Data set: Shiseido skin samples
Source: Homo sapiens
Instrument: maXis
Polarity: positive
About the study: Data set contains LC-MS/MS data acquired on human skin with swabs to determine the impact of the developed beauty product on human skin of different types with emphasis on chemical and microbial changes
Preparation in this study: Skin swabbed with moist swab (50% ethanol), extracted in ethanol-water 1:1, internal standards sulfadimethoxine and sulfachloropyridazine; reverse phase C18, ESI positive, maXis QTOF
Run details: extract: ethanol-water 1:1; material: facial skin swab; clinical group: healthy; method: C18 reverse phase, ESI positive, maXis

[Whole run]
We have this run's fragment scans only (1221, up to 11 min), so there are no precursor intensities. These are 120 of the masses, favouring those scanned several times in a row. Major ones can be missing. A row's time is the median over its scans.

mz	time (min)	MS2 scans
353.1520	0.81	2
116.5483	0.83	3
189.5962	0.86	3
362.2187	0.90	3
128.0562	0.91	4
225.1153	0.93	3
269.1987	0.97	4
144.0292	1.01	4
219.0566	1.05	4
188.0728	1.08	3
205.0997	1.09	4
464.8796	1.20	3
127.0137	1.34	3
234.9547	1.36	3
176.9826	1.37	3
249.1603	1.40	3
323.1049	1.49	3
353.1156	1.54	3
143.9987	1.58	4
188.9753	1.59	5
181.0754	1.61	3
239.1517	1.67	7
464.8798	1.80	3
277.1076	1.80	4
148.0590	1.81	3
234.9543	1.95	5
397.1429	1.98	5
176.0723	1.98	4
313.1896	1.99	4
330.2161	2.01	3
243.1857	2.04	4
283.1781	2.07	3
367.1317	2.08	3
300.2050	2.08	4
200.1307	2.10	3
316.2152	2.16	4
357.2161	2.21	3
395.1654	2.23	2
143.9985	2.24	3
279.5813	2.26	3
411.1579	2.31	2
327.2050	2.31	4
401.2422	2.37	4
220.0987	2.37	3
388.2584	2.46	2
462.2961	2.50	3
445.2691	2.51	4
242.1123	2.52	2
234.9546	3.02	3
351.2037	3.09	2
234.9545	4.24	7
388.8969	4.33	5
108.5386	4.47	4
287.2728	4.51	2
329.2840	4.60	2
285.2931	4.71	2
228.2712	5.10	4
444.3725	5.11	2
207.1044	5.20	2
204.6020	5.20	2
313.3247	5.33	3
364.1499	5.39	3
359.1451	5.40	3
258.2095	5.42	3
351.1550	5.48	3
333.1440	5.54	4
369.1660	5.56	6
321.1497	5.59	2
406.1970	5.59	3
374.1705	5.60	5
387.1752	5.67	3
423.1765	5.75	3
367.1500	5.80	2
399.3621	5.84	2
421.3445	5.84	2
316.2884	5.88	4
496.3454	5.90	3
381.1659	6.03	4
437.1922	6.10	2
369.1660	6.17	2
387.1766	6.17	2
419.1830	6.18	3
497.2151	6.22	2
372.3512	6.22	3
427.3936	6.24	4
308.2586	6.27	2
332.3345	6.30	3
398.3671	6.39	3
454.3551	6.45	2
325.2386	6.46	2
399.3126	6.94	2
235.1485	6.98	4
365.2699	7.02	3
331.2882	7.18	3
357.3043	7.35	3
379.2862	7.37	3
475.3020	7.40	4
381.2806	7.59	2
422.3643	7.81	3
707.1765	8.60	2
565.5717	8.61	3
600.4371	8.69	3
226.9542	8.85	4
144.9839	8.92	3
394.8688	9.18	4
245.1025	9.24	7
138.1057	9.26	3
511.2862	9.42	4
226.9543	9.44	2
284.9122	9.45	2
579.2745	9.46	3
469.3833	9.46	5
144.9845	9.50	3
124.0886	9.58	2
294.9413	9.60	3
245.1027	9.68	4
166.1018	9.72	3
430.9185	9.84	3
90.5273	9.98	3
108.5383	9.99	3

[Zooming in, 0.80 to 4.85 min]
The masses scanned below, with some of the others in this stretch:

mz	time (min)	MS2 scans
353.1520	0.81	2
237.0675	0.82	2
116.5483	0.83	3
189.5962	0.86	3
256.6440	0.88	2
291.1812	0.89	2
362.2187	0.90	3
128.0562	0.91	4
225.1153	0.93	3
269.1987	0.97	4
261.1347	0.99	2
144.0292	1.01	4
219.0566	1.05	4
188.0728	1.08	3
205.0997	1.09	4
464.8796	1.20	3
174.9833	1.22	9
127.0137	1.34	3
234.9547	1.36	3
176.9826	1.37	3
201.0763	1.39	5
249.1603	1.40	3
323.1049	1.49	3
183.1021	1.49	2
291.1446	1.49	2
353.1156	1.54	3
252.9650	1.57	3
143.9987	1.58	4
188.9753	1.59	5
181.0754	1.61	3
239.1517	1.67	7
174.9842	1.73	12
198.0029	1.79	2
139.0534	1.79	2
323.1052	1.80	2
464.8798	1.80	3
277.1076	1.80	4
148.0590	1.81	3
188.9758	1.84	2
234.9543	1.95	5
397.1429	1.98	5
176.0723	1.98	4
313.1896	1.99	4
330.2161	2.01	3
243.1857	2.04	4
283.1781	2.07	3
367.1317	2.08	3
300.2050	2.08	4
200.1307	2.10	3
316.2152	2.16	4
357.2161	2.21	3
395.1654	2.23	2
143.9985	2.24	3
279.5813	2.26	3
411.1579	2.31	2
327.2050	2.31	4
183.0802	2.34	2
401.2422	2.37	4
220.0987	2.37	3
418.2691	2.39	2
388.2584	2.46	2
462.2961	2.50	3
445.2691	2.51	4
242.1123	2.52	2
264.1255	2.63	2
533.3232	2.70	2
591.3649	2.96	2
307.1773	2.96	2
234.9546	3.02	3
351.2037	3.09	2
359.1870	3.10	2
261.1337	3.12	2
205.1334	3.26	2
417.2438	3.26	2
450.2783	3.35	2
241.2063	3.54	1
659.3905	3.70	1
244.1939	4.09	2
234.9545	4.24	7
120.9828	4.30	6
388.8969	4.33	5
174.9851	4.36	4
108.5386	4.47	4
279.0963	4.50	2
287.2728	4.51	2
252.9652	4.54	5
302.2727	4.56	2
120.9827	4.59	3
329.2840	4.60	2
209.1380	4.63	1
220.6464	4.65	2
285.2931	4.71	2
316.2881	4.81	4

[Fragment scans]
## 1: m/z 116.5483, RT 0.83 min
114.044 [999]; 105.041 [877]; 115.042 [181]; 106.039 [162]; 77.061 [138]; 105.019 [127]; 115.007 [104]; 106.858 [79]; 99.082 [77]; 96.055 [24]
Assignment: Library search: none. No confident formula.

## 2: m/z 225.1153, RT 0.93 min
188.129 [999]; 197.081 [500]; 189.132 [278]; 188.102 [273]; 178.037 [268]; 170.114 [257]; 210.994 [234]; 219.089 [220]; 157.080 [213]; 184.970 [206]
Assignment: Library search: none. No confident formula.

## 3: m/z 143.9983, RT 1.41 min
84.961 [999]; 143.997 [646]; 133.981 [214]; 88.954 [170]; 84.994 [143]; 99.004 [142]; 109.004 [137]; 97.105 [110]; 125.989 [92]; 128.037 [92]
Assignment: Likely inorganic or metal-containing ion. A better scan would help confirm this. Confidence 0.70.

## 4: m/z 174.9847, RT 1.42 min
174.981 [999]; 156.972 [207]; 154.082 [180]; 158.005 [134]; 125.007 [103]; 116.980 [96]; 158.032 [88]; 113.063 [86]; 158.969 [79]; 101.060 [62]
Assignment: Likely inorganic or metal-containing ion. A better scan would help confirm this. Confidence 0.76.

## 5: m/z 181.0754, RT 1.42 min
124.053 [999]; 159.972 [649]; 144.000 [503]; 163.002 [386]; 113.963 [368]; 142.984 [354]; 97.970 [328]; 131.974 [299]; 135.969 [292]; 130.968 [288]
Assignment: Likely inorganic or metal-containing ion. A better scan would help confirm this. Confidence 0.70.

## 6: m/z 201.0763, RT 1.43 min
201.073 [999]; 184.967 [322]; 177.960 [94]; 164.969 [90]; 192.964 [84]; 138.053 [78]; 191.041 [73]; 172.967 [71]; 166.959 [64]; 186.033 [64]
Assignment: Likely inorganic or metal-containing ion. A better scan would help confirm this. Confidence 0.72.

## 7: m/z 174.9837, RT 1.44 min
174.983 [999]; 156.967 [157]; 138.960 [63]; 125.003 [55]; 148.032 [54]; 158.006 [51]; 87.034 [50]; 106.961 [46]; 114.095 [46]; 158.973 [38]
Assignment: Likely inorganic or metal-containing ion. A better scan would help confirm this. Confidence 0.71.

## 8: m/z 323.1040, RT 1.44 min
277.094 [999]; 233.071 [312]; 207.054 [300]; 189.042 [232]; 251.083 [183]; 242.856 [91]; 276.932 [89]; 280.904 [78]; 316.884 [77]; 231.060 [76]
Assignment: Best ion formula, uncertain: C18H15N2O4+. A better scan would help confirm this. Confidence 0.73.
Possible structures for C18H14N2O4 [M+H]+ (probability):
- CC(C(=O)O)N1C(=O)c2ccccc2N2C(=O)c3ccccc3C21 (in silico) (12%)
- none of these (88%)
Annotated peaks:
- 207.054 = C13H7N2O+
- 233.071 = C15H9N2O+
- 251.083 = C15H11N2O2+
- 277.094 = C17H13N2O2+

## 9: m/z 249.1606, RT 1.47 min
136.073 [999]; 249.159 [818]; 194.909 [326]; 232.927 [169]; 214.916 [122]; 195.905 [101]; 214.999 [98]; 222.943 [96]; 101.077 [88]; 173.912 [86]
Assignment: Best ion formula, uncertain: C12H22N2NaO2+. This ion alone may not settle the call. Confidence 0.73.
Annotated peaks:
- 136.073 = C6H11NNaO+
- 249.159 = C12H22N2NaO2+ (precursor)

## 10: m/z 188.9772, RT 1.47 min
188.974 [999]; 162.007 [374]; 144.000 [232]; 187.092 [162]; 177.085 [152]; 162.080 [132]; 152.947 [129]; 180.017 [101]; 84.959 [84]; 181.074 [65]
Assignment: Likely inorganic or metal-containing ion. A better scan would help confirm this. Confidence 0.76.

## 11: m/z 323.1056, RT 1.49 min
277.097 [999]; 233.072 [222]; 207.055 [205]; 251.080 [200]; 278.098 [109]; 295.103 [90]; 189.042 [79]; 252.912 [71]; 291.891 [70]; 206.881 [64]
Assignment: Best ion formula, uncertain: C18H15N2O4+. A better scan would help confirm this. Confidence 0.72.
Annotated peaks:
- 207.055 = C13H7N2O+
- 233.072 = C15H9N2O+
- 251.080 = C15H11N2O2+
- 277.097 = C17H13N2O2+

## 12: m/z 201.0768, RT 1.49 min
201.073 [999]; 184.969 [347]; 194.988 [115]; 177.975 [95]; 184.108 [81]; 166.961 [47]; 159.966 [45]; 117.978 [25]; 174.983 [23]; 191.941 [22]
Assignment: Likely inorganic or metal-containing ion. A better scan would help confirm this. Confidence 0.77.

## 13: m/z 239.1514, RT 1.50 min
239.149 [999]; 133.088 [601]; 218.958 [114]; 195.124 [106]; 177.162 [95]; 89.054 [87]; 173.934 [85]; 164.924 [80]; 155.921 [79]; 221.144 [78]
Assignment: Ion formula C10H23O6+; adduct and structure open. A better scan would help confirm this.

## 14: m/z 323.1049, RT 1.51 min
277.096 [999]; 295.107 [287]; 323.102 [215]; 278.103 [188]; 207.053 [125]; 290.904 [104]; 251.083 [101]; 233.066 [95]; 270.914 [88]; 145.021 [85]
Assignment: Best ion formula, uncertain: C18H15N2O4+. A better scan would help confirm this. Confidence 0.72.
Annotated peaks:
- 251.083 = C15H11N2O2+
- 277.096 = C17H13N2O2+
- 295.107 = C17H15N2O3+
- 323.102 = C18H15N2O4+ (precursor)

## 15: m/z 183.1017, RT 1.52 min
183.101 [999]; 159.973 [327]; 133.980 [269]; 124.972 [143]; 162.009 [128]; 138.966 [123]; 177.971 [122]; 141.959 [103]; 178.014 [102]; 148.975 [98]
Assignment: Likely inorganic or metal-containing ion. A better scan would help confirm this. Confidence 0.73.

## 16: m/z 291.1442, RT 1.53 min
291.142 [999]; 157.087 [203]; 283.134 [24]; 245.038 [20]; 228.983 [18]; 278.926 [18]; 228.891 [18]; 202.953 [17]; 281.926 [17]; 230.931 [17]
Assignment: Likely formula C11H24O7 ([M+Na]+, ion C11H24NaO7+). This ion alone may not settle the call. Confidence 0.77.
Annotated peaks:
- 157.087 = C8H13O3+
- 291.142 = C11H24NaO7+ (precursor)

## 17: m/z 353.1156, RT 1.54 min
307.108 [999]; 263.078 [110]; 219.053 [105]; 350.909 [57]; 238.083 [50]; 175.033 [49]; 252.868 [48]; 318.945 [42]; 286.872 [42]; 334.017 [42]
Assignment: Best ion formula, uncertain: C19H17N2O5+. A better scan would help confirm this. Confidence 0.65.
Annotated peaks:
- 307.108 = C18H15N2O3+

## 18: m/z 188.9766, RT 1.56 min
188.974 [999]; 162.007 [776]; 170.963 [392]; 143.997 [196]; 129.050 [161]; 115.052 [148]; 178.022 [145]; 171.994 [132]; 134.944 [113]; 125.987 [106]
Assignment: Likely inorganic or metal-containing ion. A better scan would help confirm this. Confidence 0.78.

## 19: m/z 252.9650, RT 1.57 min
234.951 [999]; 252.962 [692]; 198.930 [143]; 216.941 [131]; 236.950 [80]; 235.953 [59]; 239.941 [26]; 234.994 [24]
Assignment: Likely inorganic or metal-containing ion. Confidence 0.80.

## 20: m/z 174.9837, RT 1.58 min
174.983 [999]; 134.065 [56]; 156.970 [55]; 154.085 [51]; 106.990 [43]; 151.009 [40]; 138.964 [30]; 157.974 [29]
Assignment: Likely inorganic or metal-containing ion. A better scan would help confirm this. Confidence 0.78.

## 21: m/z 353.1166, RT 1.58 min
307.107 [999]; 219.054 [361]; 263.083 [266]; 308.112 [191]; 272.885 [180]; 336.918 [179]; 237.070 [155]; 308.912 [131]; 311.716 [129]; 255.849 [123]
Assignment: Best ion formula, uncertain: C19H17N2O5+. A better scan would help confirm this. Confidence 0.64.
Annotated peaks:
- 263.083 = C16H11N2O2+
- 307.107 = C18H15N2O3+

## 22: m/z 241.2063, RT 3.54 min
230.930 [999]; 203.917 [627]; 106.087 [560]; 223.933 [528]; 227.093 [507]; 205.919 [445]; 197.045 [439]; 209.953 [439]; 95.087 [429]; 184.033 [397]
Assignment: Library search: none. No confident formula.

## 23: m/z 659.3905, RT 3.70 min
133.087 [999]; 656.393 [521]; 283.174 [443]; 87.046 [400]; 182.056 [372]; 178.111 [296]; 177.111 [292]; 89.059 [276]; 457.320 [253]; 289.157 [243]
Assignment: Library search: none. No confident formula. By mass alone: 89.059 C4H9O2+, 87.046 C4H7O2+. Possible markers: 89.059 (polyethylene glycol unit).

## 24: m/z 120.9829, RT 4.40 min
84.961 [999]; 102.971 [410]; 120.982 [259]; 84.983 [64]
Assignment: Likely inorganic or metal-containing ion. A better scan would help confirm this. Confidence 0.67.

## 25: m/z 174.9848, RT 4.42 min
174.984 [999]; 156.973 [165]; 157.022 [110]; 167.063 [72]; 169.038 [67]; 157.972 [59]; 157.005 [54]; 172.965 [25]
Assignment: Likely inorganic or metal-containing ion. A better scan would help confirm this. Confidence 0.77.

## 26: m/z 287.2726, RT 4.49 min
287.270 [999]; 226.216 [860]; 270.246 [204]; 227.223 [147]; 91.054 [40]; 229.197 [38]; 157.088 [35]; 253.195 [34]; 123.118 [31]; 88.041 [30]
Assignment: Likely formula C16H34N2O2 ([M+H]+, ion C16H35N2O2+). A better scan would help confirm this. Confidence 0.83.
Possible structures for C16H34N2O2 [M+H]+ (probability):
- N-[2-(2-hydroxyethylamino)ethyl]dodecanamide, CCCCCCCCCCCC(=O)NCCNCCO (32%)
- none of these (68%)
Annotated peaks:
- 91.054 = C7H7+
- 226.216 = C14H28NO+
- 270.246 = C16H32NO2+
- 287.270 = C16H35N2O2+ (precursor)

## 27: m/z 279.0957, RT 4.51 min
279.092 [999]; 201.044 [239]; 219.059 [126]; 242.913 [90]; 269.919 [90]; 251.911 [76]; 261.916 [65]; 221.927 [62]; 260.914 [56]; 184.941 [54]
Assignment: Ion formula C18H16OP+; adduct and structure open. A better scan would help confirm this.

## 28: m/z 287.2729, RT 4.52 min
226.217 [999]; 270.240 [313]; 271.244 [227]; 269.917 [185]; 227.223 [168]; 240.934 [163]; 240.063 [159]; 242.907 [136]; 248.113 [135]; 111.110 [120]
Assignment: Best ion formula, uncertain: C16H35N2O2+. A better scan would help confirm this. Some main peaks are unassigned, so the spectrum may be mixed.

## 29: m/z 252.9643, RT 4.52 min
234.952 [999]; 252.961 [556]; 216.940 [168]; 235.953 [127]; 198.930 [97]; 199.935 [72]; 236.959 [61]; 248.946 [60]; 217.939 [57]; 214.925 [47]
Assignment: Likely inorganic or metal-containing ion. Confidence 0.80.

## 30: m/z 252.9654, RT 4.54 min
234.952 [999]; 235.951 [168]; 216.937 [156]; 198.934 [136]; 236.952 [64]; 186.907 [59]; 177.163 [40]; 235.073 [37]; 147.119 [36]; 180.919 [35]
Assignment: Likely inorganic or metal-containing ion. Confidence 0.80.

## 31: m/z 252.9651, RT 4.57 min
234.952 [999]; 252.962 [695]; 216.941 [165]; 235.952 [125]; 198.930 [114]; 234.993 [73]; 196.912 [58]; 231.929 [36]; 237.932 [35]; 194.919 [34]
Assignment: Likely inorganic or metal-containing ion. Confidence 0.80.

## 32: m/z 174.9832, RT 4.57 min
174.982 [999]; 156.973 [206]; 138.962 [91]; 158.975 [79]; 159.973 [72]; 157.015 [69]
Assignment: Likely inorganic or metal-containing ion. Confidence 0.80.

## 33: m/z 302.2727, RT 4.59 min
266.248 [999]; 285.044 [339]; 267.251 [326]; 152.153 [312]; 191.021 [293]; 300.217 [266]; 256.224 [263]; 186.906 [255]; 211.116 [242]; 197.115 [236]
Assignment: Best ion formula, uncertain: C17H36NO3+. A better scan would help confirm this. Some main peaks are unassigned, so the spectrum may be mixed.

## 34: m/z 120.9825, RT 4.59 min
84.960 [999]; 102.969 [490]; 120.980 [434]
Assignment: Likely inorganic or metal-containing ion. A better scan would help confirm this. Confidence 0.53.

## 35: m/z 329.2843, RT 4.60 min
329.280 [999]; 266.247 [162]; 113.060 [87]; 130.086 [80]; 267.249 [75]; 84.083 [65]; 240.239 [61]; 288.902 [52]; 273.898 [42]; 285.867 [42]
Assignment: Best ion formula, uncertain: C18H37N2O3+. A better scan would help confirm this.

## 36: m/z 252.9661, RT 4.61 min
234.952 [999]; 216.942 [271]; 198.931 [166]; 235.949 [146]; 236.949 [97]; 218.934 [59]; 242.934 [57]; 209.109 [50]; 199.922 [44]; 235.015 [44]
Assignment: Likely inorganic or metal-containing ion. Confidence 0.80.

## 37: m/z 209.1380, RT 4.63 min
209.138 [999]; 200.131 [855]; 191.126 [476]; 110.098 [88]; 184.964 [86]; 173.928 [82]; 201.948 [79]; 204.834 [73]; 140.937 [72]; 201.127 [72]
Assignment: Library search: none. No confident formula. Precursor loses H2O to 191.126. By mass alone: 110.098 C7H12N+.

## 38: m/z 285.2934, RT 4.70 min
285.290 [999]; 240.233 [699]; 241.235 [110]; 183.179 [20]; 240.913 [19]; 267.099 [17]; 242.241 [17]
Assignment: Best ion formula, uncertain: C17H37N2O+. A better scan would help confirm this. Confidence 0.70.
Possible structures for C17H36N2O [M+H]+ (probability):
- N-[3-(Dimethylamino)propyl]dodecanamide, CCCCCCCCCCCC(=O)NCCCN(C)C (8%)
- N-[2-(dimethylamino)ethyl]tridecanamide, CCCCCCCCCCCCC(=O)NCCN(C)C (3%)
- none of these (89%)
Annotated peaks:
- 240.233 = C15H30NO+
- 285.290 = C17H37N2O+ (precursor)

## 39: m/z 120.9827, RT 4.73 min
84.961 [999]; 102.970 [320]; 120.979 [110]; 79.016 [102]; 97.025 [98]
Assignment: Likely inorganic or metal-containing ion. A better scan would help confirm this. Confidence 0.77.

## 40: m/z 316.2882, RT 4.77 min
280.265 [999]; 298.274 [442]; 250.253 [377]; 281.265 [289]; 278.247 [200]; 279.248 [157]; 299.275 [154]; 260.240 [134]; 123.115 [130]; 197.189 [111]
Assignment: Best ion formula, uncertain: C18H38NO3+. A better scan would help confirm this. Confidence 0.90.
Possible structures for C18H37NO3 [M+H]+ (probability):
- Prosopine, CC(O)CCCCCCCCCCC1CCC(O)C(CO)N1 (24%)
- none of these (76%)
Annotated peaks:
- 123.115 = C9H15+
- 197.189 = C13H25O+
- 250.253 = C17H32N+
- 280.265 = C18H34NO+
- 298.274 = C18H36NO2+

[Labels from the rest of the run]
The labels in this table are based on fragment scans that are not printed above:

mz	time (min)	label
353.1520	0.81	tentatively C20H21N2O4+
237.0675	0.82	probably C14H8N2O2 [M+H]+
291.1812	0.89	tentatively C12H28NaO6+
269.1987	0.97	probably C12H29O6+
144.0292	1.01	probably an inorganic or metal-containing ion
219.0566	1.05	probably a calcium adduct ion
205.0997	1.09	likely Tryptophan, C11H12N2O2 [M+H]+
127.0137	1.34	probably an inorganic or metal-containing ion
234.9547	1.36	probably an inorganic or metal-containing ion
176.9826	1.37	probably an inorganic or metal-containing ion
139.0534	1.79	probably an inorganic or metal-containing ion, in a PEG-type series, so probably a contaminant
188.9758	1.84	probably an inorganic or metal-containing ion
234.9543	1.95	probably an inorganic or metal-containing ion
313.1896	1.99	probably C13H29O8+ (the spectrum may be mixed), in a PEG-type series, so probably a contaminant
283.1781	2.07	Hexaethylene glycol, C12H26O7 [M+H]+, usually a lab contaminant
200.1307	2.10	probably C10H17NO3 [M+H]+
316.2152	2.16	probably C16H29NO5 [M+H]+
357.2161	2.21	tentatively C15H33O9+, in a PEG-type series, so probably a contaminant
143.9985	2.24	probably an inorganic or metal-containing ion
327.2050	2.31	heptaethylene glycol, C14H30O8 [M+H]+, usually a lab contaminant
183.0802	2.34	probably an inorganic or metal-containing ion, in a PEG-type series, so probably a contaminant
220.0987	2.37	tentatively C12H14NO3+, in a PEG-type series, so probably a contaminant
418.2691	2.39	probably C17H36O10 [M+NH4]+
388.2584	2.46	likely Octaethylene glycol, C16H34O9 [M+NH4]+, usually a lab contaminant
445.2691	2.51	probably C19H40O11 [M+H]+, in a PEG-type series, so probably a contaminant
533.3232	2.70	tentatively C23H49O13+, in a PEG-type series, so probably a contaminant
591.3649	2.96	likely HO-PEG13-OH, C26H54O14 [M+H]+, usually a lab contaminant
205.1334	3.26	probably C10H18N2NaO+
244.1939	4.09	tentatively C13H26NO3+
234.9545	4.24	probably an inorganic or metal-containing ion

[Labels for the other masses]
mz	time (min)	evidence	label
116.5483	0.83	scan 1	unlabelled
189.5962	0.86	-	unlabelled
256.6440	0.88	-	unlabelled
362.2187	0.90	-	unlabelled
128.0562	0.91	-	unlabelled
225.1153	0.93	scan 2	unlabelled
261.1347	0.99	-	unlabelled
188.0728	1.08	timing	probably [M+H-NH3]+ of the molecule that gives 205.0997 (likely Tryptophan)
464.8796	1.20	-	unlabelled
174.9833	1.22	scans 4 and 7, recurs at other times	probably an inorganic or metal-containing ion (perhaps background, or a peak's tail)
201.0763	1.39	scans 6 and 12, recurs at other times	probably an inorganic or metal-containing ion (perhaps background, or a peak's tail)
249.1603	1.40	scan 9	tentatively C12H22N2NaO2+
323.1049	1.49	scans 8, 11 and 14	tentatively C18H15N2O4+
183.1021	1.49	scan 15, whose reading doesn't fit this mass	unlabelled
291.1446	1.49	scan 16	probably C11H24O7 [M+Na]+
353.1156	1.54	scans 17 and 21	tentatively C19H17N2O5+
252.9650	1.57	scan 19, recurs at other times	probably an inorganic or metal-containing ion (perhaps background, or a peak's tail)
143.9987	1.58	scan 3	probably an inorganic or metal-containing ion
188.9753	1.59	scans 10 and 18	probably an inorganic or metal-containing ion
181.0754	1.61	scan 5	probably an inorganic or metal-containing ion
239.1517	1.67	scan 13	probably C10H23O6+
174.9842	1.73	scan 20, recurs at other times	probably an inorganic or metal-containing ion (perhaps background, or a peak's tail)
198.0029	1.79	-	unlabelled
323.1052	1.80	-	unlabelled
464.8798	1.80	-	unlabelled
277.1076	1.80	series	likely a PEG-type polymer or detergent, one of a series 44.026 Da apart in neutral mass
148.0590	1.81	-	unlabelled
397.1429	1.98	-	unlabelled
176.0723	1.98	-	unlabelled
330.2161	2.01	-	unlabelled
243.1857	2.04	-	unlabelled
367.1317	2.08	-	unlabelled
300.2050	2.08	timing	probably [M+NH4]+ of the molecule that gives 283.1781 (Hexaethylene glycol), usually a lab contaminant
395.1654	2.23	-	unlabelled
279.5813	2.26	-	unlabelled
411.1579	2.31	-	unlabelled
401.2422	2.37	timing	probably [M+H]+ of the molecule that gives 418.2691 (C17H36O10)
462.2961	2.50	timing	probably [M+NH4]+ of the molecule that gives 445.2691 (C19H40O11), in a PEG-type series, so probably a contaminant
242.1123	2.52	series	likely a PEG-type polymer or detergent, one of a series 44.026 Da apart in neutral mass
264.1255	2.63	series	likely a PEG-type polymer or detergent, one of a series 44.026 Da apart in neutral mass
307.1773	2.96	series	likely a PEG-type polymer or detergent, one of a series 44.026 Da apart in neutral mass
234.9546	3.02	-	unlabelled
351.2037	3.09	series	likely a PEG-type polymer or detergent, one of a series 44.026 Da apart in neutral mass
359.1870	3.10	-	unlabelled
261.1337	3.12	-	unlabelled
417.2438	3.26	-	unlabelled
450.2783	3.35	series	likely a PEG-type polymer or detergent, one of a series 44.026 Da apart in neutral mass
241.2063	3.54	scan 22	unlabelled
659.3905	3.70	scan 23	unlabelled
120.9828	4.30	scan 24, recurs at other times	probably an inorganic or metal-containing ion (perhaps background, or a peak's tail)
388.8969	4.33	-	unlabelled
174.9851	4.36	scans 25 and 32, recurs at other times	probably an inorganic or metal-containing ion (perhaps background, or a peak's tail)
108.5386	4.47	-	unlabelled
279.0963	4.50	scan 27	probably C18H16OP+
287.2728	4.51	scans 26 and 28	probably C16H34N2O2 [M+H]+
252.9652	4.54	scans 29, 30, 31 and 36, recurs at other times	probably an inorganic or metal-containing ion (perhaps background, or a peak's tail)
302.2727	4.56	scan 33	tentatively C17H36NO3+ (the spectrum may be mixed)
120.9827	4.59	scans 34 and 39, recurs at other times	probably an inorganic or metal-containing ion (perhaps background, or a peak's tail)
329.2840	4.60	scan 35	tentatively C18H37N2O3+
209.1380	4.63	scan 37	unlabelled
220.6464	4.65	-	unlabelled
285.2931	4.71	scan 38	tentatively C17H37N2O+
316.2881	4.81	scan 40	tentatively C18H38NO3+

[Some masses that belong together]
- At 1.09 min, 2 masses probably come from one molecule, likely Tryptophan (C11H12N2O2): 205.0997 [M+H]+ and 188.0728 [M+H-NH3]+.
- At 2.07 min, 2 masses probably come from one molecule, Hexaethylene glycol (C12H26O7), usually a lab contaminant: 283.1781 [M+H]+ and 300.2050 [M+NH4]+.
- At 2.39 min, 2 masses probably come from one molecule, C17H36O10: 418.2691 [M+NH4]+ and 401.2422 [M+H]+.
- At 2.51 min, 2 masses probably come from one molecule, C19H40O11, in a PEG-type series, so probably a contaminant: 445.2691 [M+H]+ and 462.2961 [M+NH4]+.